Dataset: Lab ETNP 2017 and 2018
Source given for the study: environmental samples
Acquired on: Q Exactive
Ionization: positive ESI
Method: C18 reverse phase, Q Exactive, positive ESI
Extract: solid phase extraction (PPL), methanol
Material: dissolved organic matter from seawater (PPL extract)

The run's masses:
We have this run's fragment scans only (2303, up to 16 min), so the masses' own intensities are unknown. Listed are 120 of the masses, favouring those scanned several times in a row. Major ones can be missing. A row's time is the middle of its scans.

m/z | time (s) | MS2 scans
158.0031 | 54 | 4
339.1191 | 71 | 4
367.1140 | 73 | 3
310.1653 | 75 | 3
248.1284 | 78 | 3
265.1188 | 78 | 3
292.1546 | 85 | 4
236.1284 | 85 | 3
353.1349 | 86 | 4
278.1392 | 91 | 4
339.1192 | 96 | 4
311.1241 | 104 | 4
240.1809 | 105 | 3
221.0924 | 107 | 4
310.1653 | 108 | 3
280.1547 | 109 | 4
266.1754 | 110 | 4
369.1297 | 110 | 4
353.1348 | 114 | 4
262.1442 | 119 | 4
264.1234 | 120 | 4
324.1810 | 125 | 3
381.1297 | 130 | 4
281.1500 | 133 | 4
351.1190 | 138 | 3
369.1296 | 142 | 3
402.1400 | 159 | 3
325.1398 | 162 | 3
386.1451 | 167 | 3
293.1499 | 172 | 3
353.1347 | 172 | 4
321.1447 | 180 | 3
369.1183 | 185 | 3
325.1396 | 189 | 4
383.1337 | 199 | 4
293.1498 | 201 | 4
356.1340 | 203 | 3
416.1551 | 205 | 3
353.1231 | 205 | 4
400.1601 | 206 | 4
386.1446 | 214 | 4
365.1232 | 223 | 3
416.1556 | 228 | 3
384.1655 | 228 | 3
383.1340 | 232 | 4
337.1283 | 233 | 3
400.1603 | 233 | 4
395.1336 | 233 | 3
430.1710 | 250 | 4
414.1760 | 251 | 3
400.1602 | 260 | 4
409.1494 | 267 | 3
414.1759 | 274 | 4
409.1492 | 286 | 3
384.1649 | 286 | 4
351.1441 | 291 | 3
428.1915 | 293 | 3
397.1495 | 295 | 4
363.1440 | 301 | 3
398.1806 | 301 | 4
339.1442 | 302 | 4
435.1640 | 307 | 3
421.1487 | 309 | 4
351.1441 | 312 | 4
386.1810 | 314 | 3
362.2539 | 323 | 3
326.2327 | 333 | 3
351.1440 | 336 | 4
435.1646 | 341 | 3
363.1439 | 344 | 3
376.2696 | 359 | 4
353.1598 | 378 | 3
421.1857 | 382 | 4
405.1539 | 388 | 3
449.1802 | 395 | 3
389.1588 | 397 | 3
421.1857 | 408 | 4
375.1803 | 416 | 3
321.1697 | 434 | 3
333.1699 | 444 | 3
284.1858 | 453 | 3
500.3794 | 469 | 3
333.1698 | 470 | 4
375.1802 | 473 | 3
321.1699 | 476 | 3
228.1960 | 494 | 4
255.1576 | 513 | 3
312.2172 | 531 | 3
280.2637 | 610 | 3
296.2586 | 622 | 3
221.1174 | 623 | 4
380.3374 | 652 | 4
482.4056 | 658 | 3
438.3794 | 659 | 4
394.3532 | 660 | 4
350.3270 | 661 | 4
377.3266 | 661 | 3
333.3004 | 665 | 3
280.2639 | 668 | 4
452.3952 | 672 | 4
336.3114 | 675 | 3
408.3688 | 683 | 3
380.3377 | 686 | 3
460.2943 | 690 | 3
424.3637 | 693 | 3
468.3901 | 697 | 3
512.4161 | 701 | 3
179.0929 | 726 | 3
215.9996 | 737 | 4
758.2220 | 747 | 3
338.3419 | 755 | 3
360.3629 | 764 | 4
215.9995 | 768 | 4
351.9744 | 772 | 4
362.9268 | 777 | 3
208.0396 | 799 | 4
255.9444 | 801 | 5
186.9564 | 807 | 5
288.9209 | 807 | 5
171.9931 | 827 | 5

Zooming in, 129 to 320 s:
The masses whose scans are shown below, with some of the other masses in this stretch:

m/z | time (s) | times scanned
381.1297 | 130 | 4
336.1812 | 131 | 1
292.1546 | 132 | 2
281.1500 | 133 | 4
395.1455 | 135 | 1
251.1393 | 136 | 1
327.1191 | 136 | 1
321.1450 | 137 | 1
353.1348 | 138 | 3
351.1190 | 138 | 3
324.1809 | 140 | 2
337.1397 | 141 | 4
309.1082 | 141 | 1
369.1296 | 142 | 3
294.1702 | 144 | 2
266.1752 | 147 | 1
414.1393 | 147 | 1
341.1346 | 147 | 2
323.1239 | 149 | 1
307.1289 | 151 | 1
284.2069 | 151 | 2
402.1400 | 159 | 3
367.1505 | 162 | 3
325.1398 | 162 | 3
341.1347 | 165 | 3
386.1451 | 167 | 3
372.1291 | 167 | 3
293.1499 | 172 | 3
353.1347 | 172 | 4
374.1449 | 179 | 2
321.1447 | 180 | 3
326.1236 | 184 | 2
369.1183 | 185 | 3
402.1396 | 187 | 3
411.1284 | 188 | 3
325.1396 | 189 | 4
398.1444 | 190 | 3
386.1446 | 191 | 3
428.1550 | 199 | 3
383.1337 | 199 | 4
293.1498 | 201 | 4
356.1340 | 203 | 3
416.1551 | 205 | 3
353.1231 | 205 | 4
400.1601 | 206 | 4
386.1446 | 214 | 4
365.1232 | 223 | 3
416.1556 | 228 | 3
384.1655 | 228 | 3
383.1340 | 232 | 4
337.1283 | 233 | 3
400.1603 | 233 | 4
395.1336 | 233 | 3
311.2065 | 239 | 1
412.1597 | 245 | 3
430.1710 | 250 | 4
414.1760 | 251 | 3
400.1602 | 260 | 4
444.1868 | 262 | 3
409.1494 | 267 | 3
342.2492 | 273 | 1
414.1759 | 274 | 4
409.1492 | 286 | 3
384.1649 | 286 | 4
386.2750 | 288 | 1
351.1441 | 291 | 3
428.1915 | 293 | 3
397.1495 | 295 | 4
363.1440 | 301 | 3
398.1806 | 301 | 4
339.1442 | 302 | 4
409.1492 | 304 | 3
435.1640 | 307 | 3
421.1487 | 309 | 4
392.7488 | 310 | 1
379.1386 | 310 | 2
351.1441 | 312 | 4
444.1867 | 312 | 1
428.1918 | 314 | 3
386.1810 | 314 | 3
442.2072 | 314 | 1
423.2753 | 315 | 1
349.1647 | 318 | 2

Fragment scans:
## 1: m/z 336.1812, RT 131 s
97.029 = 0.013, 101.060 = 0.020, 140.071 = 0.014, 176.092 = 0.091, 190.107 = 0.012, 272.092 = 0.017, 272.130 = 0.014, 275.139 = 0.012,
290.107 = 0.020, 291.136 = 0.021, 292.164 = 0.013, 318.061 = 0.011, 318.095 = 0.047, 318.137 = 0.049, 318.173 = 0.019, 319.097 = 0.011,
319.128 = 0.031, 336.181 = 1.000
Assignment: Ion formula probably C18H26NO5+. A better scan would help confirm this.

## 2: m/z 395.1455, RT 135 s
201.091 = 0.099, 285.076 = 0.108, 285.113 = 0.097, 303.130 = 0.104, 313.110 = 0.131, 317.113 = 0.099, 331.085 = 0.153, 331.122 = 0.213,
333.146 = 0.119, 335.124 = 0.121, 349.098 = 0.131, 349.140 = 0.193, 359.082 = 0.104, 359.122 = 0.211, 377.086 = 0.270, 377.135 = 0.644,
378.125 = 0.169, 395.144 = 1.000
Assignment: Ion formula probably C18H23N2O8+. A better scan would help confirm this.
Peaks: 395.144 precursor; 377.135 C18H21N2O7+; 349.140 C17H21N2O6+; 335.124 C16H19N2O6+; 285.113 C17H17O4+; 285.076 C16H13O5+; 201.091 C13H13O2+

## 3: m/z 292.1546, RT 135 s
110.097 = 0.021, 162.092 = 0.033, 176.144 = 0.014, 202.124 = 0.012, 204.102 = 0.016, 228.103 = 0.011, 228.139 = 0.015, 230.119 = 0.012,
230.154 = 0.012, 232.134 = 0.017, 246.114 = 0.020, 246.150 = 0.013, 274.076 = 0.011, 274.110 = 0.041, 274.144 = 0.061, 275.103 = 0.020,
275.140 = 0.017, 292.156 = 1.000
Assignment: Ion C16H22NO4+, likely [M+H]+ of C16H21NO4; structure open.
Peaks: 292.156 precursor; 274.144 C16H20NO3+; 246.150 C15H20NO2+; 232.134 C14H18NO2+; 230.154 C15H20NO+; 228.139 C15H18NO+; 228.103 C14H14NO2+; 204.102 C12H14NO2+; 176.144 C12H18N+; 162.092 C10H12NO+; 110.097 C7H12N+

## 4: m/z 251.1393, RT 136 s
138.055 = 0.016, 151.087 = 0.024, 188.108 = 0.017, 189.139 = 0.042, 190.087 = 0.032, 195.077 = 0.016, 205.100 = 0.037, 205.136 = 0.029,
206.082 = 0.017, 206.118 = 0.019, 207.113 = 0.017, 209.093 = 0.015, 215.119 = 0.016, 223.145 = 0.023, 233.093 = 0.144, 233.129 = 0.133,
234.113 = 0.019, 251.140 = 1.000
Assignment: The ion is C13H19N2O3+.
Peaks: 251.140 precursor; 234.113 C13H16NO3+; 233.129 C13H17N2O2+; 223.145 C12H19N2O2+; 209.093 C10H13N2O3+; 207.113 C11H15N2O2+; 206.118 C12H16NO2+; 206.082 C11H12NO3+; 195.077 C9H11N2O3+; 190.087 C11H12NO2+; 189.139 C12H17N2+; 188.108 C12H14NO+; 151.087 C8H11N2O+; 138.055 C7H8NO2+

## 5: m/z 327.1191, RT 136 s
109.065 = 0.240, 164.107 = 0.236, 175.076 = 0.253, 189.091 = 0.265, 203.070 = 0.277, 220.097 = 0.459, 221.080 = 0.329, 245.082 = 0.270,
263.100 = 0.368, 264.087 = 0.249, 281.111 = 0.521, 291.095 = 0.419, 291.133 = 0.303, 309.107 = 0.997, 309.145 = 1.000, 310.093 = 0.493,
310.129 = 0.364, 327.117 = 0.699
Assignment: The ion is C14H19N2O7+.
Peaks: 327.117 precursor; 310.093 C14H16NO7+; 264.087 C13H14NO5+; 220.097 C12H14NO3+; 203.070 C12H11O3+; 189.091 C12H13O2+; 175.076 C11H11O2+; 164.107 C10H14NO+; 109.065 C7H9O+

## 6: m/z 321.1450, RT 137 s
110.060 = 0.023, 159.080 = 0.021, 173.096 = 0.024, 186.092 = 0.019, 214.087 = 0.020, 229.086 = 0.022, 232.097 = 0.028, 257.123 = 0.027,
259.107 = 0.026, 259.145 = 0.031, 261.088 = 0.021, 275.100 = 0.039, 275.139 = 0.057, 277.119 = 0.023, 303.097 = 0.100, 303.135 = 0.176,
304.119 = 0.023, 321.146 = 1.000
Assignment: The ion is C16H21N2O5+. A better scan would help confirm this.
Peaks: 321.146 precursor; 304.119 C16H18NO5+; 303.135 C16H19N2O4+; 277.119 C14H17N2O4+; 275.139 C15H19N2O3+; 261.088 C13H13N2O4+; 259.145 C15H19N2O2+; 259.107 C14H15N2O3+; 232.097 C13H14NO3+; 229.086 C14H13O3+; 214.087 C13H12NO2+; 186.092 C12H12NO+; 173.096 C12H13O+; 159.080 C11H11O+; 110.060 C6H8NO+

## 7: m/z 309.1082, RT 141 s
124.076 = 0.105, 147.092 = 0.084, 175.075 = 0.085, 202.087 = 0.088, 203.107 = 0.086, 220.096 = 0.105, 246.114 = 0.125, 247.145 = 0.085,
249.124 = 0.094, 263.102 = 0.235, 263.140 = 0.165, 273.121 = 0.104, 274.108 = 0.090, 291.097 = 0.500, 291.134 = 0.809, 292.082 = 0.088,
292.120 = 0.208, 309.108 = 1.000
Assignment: Ion C14H17N2O6+, likely [M+H]+ of C14H16N2O6; structure open.

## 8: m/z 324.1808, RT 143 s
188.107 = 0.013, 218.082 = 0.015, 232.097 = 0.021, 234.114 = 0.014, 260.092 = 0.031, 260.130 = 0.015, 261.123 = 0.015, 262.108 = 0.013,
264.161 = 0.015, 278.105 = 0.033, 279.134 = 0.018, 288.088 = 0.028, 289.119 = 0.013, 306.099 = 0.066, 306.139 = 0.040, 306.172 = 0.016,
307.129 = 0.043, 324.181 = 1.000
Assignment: Ion formula probably C17H26NO5+. A better scan would help confirm this.

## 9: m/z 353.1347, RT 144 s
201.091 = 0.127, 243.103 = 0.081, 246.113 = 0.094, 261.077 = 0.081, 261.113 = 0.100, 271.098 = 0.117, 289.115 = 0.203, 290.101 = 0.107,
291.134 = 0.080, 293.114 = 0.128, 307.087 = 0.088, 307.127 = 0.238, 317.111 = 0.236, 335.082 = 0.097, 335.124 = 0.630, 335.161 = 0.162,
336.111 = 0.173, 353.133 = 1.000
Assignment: Ion formula probably C16H21N2O7+.

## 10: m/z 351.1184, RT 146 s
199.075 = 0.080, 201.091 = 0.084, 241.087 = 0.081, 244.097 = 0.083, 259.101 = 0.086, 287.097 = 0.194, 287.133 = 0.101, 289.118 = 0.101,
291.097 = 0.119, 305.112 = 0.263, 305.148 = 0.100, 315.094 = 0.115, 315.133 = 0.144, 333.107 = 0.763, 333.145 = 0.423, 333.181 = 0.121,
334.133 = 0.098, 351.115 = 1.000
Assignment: Losses from the precursor: H2O to 333.107, CH2O2 to 305.112, C2H4O2 to 291.097.

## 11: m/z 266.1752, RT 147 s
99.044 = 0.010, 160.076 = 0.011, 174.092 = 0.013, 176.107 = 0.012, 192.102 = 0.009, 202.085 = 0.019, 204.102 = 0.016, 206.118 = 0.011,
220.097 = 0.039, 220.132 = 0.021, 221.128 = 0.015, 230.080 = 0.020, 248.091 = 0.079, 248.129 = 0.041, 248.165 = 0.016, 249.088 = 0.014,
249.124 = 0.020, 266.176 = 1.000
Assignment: The ion is C15H24NO3+.

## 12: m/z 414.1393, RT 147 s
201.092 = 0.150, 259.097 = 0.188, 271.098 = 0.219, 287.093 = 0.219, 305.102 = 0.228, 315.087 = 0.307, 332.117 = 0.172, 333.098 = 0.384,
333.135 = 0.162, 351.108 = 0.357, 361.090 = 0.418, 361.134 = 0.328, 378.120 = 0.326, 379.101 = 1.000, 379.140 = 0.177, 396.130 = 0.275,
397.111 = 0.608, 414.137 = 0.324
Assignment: The ion is C18H24NO10+.

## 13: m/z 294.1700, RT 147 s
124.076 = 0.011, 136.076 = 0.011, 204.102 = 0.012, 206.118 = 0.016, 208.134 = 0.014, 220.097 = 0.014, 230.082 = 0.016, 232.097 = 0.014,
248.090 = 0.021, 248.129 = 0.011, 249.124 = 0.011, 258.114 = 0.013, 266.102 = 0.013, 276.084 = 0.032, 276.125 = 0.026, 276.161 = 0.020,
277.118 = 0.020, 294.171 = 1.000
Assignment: Ion formula probably C16H24NO4+.
Peaks: 294.171 precursor; 276.161 C16H22NO3+; 248.129 C14H18NO3+; 232.097 C13H14NO3+; 220.097 C12H14NO3+; 208.134 C12H18NO2+; 206.118 C12H16NO2+; 204.102 C12H14NO2+; 136.076 C8H10NO+; 124.076 C7H10NO+

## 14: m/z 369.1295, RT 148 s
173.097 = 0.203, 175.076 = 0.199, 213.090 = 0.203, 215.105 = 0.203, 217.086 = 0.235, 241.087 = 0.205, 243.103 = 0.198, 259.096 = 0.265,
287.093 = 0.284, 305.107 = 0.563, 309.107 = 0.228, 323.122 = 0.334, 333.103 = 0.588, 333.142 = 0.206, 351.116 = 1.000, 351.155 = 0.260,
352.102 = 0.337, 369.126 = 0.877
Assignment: Unassigned.

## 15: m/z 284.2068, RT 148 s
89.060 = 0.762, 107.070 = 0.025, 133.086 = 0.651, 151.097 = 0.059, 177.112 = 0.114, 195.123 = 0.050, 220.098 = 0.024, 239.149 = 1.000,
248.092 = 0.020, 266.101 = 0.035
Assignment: Tentatively 3,6,9,12,15-Pentaoxaheptadecan-1-ol, CCOCCOCCOCCOCCOCCO (C12H26O6, [M+NH4]+).
Possible structures for C12H26O6 [M+NH4]+ (probability): 3,6,9,12,15-Pentaoxaheptadecan-1-ol, CCOCCOCCOCCOCCOCCO (55%); other (45%)
Peaks: 239.149 C10H23O6+; 195.123 C8H19O5+; 151.097 C6H15O4+; 133.086 C6H13O3+; 89.060 C4H9O2+

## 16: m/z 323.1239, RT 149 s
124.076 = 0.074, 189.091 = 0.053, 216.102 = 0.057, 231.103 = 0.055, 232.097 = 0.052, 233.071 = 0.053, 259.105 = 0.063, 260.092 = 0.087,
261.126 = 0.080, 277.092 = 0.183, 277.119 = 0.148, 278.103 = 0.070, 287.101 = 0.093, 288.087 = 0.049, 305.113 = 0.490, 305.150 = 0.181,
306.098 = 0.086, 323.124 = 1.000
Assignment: Ion C15H19N2O6+, likely [M+H]+ of C15H18N2O6; structure open.
Peaks: 323.124 precursor; 306.098 C15H16NO6+; 305.113 C15H17N2O5+; 288.087 C15H14NO5+; 278.103 C14H16NO5+; 277.119 C14H17N2O4+; 260.092 C14H14NO4+; 259.105 C11H17NO6+•; 233.071 C15H9N2O+; 232.097 C13H14NO3+; 216.102 C13H14NO2+; 189.091 C12H13O2+; 124.076 C7H10NO+

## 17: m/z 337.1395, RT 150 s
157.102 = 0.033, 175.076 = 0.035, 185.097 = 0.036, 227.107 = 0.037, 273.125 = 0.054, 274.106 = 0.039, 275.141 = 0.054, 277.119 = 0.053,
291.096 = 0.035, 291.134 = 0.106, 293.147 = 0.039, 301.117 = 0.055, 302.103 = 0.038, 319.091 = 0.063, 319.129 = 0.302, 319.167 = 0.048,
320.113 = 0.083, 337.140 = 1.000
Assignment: Ion formula probably C16H21N2O6+.
Peaks: 337.140 precursor; 320.113 C16H18NO6+; 319.129 C16H19N2O5+; 302.103 C16H16NO5+; 291.134 C15H19N2O4+; 277.119 C14H17N2O4+; 227.107 C15H15O2+; 185.097 C13H13O+; 175.076 C11H11O2+; 157.102 C12H13+

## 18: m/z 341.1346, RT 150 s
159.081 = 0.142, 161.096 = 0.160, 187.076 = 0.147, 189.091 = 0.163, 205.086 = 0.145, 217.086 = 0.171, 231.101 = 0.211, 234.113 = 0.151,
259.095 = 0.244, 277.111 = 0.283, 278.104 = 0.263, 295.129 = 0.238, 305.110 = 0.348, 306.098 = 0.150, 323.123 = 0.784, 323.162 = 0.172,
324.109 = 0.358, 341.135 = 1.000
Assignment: Ion formula probably C15H21N2O7+.
Peaks: 341.135 precursor; 324.109 C15H18NO7+; 323.123 C15H19N2O6+; 306.098 C15H16NO6+; 295.129 C14H19N2O5+; 278.104 C14H16NO5+; 234.113 C13H16NO3+; 231.101 C14H15O3+; 217.086 C13H13O3+; 205.086 C12H13O3+; 189.091 C12H13O2+; 187.076 C12H11O2+; 161.096 C11H13O+; 159.081 C11H11O+

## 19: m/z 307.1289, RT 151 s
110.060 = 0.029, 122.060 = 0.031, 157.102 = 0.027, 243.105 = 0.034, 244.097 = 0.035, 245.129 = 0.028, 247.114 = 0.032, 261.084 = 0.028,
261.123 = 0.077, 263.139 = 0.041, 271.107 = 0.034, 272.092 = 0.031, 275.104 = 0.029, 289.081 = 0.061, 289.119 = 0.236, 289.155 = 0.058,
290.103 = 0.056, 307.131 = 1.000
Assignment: Losses from the precursor: NH3 to 290.103, H2O to 289.119, CO2 to 263.139, CH2O2 to 261.123. By mass alone: 122.060 C7H8NO+, 110.060 C6H8NO+.

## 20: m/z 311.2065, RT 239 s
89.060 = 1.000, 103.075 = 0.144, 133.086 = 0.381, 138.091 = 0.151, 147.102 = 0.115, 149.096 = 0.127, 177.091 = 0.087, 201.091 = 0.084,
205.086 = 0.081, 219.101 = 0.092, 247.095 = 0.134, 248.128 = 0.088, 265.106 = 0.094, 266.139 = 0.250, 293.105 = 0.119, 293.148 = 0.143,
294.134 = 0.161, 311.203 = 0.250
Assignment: Ion C14H31O7+, likely [M+H]+ of C14H30O7; structure open.
Possible structures for C14H30O7 [M+H]+ (probability): CCC(CO)(CO)COCCOCCOCCOCCO (22%); other (78%)
Peaks: 149.096 C10H13O+; 147.102 C7H15O3+; 133.086 C6H13O3+; 103.075 C5H11O2+; 89.060 C4H9O2+

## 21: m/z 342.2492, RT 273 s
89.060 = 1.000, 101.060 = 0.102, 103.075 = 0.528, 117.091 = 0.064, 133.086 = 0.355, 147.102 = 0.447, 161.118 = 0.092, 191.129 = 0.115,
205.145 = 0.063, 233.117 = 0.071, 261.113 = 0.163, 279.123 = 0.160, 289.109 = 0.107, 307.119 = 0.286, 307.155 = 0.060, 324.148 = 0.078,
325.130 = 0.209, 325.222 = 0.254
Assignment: Ion C15H36NO7+, likely [M+NH4]+ of C15H32O7; structure open. Likely class: Organooxygen compounds.
Peaks: 325.222 C15H33O7+; 161.118 C8H17O3+; 147.102 C7H15O3+; 133.086 C6H13O3+; 117.091 C6H13O2+; 103.075 C5H11O2+; 101.060 C5H9O2+; 89.060 C4H9O2+

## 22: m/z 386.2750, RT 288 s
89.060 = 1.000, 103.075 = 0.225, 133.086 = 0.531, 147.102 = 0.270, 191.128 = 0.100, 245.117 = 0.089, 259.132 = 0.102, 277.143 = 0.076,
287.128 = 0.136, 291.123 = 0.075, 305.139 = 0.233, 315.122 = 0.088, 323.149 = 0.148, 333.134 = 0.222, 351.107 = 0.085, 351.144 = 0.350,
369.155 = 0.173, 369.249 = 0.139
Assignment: Ion C17H40NO8+, likely [M+NH4]+ of C17H36O8; structure open. Likely class: Organooxygen compounds.
Peaks: 369.249 C17H37O8+; 191.128 C9H19O4+; 147.102 C7H15O3+; 133.086 C6H13O3+; 103.075 C5H11O2+; 89.060 C4H9O2+

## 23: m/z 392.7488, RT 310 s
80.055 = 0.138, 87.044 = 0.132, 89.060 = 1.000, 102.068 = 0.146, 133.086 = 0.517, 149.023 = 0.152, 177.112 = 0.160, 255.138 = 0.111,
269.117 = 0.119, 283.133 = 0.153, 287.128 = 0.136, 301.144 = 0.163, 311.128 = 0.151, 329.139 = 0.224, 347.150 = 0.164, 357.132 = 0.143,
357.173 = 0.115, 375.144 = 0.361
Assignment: By mass alone: 133.086 C6H13O3+, 89.060 C4H9O2+, 87.044 C4H7O2+.

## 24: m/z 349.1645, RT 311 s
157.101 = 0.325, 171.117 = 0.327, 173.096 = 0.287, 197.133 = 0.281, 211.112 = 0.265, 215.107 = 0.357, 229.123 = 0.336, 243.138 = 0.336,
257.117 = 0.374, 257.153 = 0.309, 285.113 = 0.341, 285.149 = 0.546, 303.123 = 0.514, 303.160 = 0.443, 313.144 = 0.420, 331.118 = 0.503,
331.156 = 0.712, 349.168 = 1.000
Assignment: Ion C19H25O6+, likely [M+H]+ of C19H24O6; structure open.
Peaks: 349.168 precursor; 313.144 C19H21O4+; 303.160 C18H23O4+; 303.123 C17H19O5+; 285.149 C18H21O3+; 285.113 C17H17O4+; 257.153 C17H21O2+; 257.117 C16H17O3+; 243.138 C16H19O2+; 229.123 C15H17O2+; 215.107 C14H15O2+; 211.112 C15H15O+; 197.133 C15H17+; 173.096 C12H13O+; 171.117 C13H15+; 157.101 C12H13+

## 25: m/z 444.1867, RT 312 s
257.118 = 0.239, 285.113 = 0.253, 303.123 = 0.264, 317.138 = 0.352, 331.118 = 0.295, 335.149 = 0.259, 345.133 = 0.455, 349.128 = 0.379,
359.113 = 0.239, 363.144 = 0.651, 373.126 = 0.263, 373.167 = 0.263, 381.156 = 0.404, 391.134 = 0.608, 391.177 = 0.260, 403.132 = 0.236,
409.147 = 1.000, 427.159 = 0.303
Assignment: Ion C20H30NO10+, likely [M+NH4]+ of C20H26O10; structure open.
Peaks: 381.156 C19H25O8+; 363.144 C19H23O7+; 359.113 C19H19O7+; 349.128 C18H21O7+; 345.133 C19H21O6+; 335.149 C18H23O6+; 331.118 C18H19O6+; 317.138 C18H21O5+; 303.123 C17H19O5+; 285.113 C17H17O4+

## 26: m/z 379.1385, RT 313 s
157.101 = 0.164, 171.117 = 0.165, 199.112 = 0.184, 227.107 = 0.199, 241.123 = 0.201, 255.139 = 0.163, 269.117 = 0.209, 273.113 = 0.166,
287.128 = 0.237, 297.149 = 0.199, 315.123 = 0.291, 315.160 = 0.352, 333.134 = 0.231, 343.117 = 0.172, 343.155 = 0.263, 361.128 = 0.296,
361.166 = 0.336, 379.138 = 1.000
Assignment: The ion is C19H23O8+.
Peaks: 379.138 precursor; 361.128 C19H21O7+; 343.117 C19H19O6+; 333.134 C18H21O6+; 315.123 C18H19O5+; 287.128 C17H19O4+; 273.113 C16H17O4+; 269.117 C17H17O3+; 255.139 C17H19O2+; 241.123 C16H17O2+; 227.107 C15H15O2+; 199.112 C14H15O+; 171.117 C13H15+; 157.101 C12H13+

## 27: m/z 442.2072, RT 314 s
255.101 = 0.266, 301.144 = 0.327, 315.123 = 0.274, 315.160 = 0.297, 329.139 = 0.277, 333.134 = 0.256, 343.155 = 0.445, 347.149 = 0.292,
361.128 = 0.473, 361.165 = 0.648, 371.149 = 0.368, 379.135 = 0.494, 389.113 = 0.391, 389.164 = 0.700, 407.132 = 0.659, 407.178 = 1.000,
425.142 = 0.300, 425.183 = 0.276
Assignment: Ion C21H32NO9+, likely [M+NH4]+ of C21H28O9; structure open.
Peaks: 371.149 C21H23O6+; 361.165 C20H25O6+; 361.128 C19H21O7+; 347.149 C19H23O6+; 343.155 C20H23O5+; 333.134 C18H21O6+; 329.139 C19H21O5+; 315.160 C19H23O4+; 315.123 C18H19O5+; 301.144 C18H21O4+

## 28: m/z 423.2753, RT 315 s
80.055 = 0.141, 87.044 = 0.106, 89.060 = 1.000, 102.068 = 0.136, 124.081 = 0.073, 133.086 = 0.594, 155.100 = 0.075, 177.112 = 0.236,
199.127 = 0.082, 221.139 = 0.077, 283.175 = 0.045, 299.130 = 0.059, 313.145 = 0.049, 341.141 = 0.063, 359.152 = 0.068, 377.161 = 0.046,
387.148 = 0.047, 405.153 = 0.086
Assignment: Tentative formulas, best first: C24H39O6+, score 0.09. By mass alone: 133.086 C6H13O3+, 89.060 C4H9O2+, 87.044 C4H7O2+.

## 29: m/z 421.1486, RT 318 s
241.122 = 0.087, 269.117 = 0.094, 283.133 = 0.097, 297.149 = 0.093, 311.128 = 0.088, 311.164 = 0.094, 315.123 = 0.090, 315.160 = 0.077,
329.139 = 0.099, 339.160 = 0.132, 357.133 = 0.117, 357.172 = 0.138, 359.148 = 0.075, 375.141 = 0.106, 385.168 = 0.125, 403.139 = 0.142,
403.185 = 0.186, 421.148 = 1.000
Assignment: Ion formula probably C21H25O9+. A better scan would help confirm this.
Peaks: 421.148 precursor; 403.139 C21H23O8+; 357.133 C20H21O6+; 329.139 C19H21O5+; 315.160 C19H23O4+; 315.123 C18H19O5+; 311.128 C19H19O4+; 297.149 C19H21O3+; 283.133 C18H19O3+; 269.117 C17H17O3+; 241.122 C16H17O2+

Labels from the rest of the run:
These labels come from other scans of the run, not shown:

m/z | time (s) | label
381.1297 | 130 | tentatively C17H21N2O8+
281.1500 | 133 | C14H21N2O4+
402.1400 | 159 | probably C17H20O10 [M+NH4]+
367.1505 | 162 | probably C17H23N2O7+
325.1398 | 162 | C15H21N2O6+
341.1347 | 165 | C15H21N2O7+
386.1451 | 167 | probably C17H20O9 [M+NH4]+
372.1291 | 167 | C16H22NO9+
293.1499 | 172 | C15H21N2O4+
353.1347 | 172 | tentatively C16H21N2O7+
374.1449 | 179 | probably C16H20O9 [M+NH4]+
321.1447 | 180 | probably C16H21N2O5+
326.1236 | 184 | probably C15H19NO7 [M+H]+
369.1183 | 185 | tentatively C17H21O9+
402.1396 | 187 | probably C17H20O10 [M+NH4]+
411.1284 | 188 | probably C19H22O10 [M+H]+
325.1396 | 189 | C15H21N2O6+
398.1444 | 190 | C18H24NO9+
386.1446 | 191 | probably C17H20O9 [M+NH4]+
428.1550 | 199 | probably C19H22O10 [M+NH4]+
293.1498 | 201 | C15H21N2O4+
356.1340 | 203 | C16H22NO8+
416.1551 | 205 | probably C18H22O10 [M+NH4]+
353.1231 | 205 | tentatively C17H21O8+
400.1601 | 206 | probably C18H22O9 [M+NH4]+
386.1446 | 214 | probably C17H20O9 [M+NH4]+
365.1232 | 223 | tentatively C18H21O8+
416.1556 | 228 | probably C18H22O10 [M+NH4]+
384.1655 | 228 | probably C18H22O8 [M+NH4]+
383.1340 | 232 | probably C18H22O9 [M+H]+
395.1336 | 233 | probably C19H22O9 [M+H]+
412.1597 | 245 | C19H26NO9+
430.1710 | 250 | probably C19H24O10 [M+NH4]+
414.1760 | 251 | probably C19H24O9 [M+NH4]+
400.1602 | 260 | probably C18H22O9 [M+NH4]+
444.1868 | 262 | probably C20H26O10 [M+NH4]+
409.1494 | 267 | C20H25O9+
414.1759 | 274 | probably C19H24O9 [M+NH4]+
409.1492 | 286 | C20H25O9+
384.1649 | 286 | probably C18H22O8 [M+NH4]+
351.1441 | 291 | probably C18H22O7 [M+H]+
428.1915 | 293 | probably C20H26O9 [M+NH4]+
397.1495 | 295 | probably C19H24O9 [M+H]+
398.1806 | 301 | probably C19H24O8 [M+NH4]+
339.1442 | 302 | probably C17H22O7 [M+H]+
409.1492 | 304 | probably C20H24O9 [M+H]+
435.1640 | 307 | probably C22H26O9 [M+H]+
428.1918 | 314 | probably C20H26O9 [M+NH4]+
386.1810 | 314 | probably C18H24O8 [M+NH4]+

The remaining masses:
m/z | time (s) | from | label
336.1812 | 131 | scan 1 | tentatively C18H26NO5+
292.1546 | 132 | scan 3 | probably C16H21NO4 [M+H]+
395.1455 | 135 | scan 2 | tentatively C18H23N2O8+
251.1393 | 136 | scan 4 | C13H19N2O3+
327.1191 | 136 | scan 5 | C14H19N2O7+
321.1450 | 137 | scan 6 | probably C16H21N2O5+
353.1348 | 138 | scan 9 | tentatively C16H21N2O7+
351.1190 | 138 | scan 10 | not assigned
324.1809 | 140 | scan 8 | tentatively C17H26NO5+
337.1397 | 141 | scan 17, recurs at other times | tentatively C16H21N2O6+ (perhaps background, or a peak's tail)
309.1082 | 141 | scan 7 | probably C14H16N2O6 [M+H]+
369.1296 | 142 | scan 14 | not assigned
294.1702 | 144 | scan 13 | tentatively C16H24NO4+
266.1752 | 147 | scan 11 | probably C15H24NO3+
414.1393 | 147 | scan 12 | probably C18H24NO10+
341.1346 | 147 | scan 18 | tentatively C15H21N2O7+
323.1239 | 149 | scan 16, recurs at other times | probably C15H18N2O6 [M+H]+ (perhaps background, or a peak's tail)
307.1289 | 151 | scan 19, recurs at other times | not assigned (perhaps background, or a peak's tail)
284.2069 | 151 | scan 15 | tentatively 3,6,9,12,15-Pentaoxaheptadecan-1-ol, C12H26O6 [M+NH4]+, usually a lab contaminant
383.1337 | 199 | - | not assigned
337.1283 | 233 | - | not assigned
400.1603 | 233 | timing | probably [M+NH4]+ of the molecule that gives 383.1340 (C18H22O9)
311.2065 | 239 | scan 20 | probably C14H30O7 [M+H]+
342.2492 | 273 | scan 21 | probably C15H32O7 [M+NH4]+
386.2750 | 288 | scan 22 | probably C17H36O8 [M+NH4]+
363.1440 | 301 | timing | probably [M+H-H2O]+ of the molecule that gives 398.1806 (C19H24O8)
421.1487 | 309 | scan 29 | tentatively C21H25O9+
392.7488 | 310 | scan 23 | not assigned
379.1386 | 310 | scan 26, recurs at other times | C19H23O8+ (perhaps background, or a peak's tail)
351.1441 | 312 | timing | probably [M+H-H2O]+ of the molecule that gives 386.1810 (C18H24O8)
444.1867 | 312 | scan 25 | probably C20H26O10 [M+NH4]+
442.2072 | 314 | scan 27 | probably C21H28O9 [M+NH4]+
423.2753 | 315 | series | likely a PEG-type polymer or detergent, in a series with steps of C2H4O
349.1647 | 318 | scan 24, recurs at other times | probably C19H24O6 [M+H]+ (perhaps background, or a peak's tail)

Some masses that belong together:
- At 232 s, 2 masses probably come from one molecule, C18H22O9: 383.1340 [M+H]+ and 400.1603 [M+NH4]+.
- At 301 s, 2 masses probably come from one molecule, C19H24O8: 398.1806 [M+NH4]+ and 363.1440 [M+H-H2O]+.
- At 314 s, 2 masses probably come from one molecule, C18H24O8: 386.1810 [M+NH4]+ and 351.1441 [M+H-H2O]+.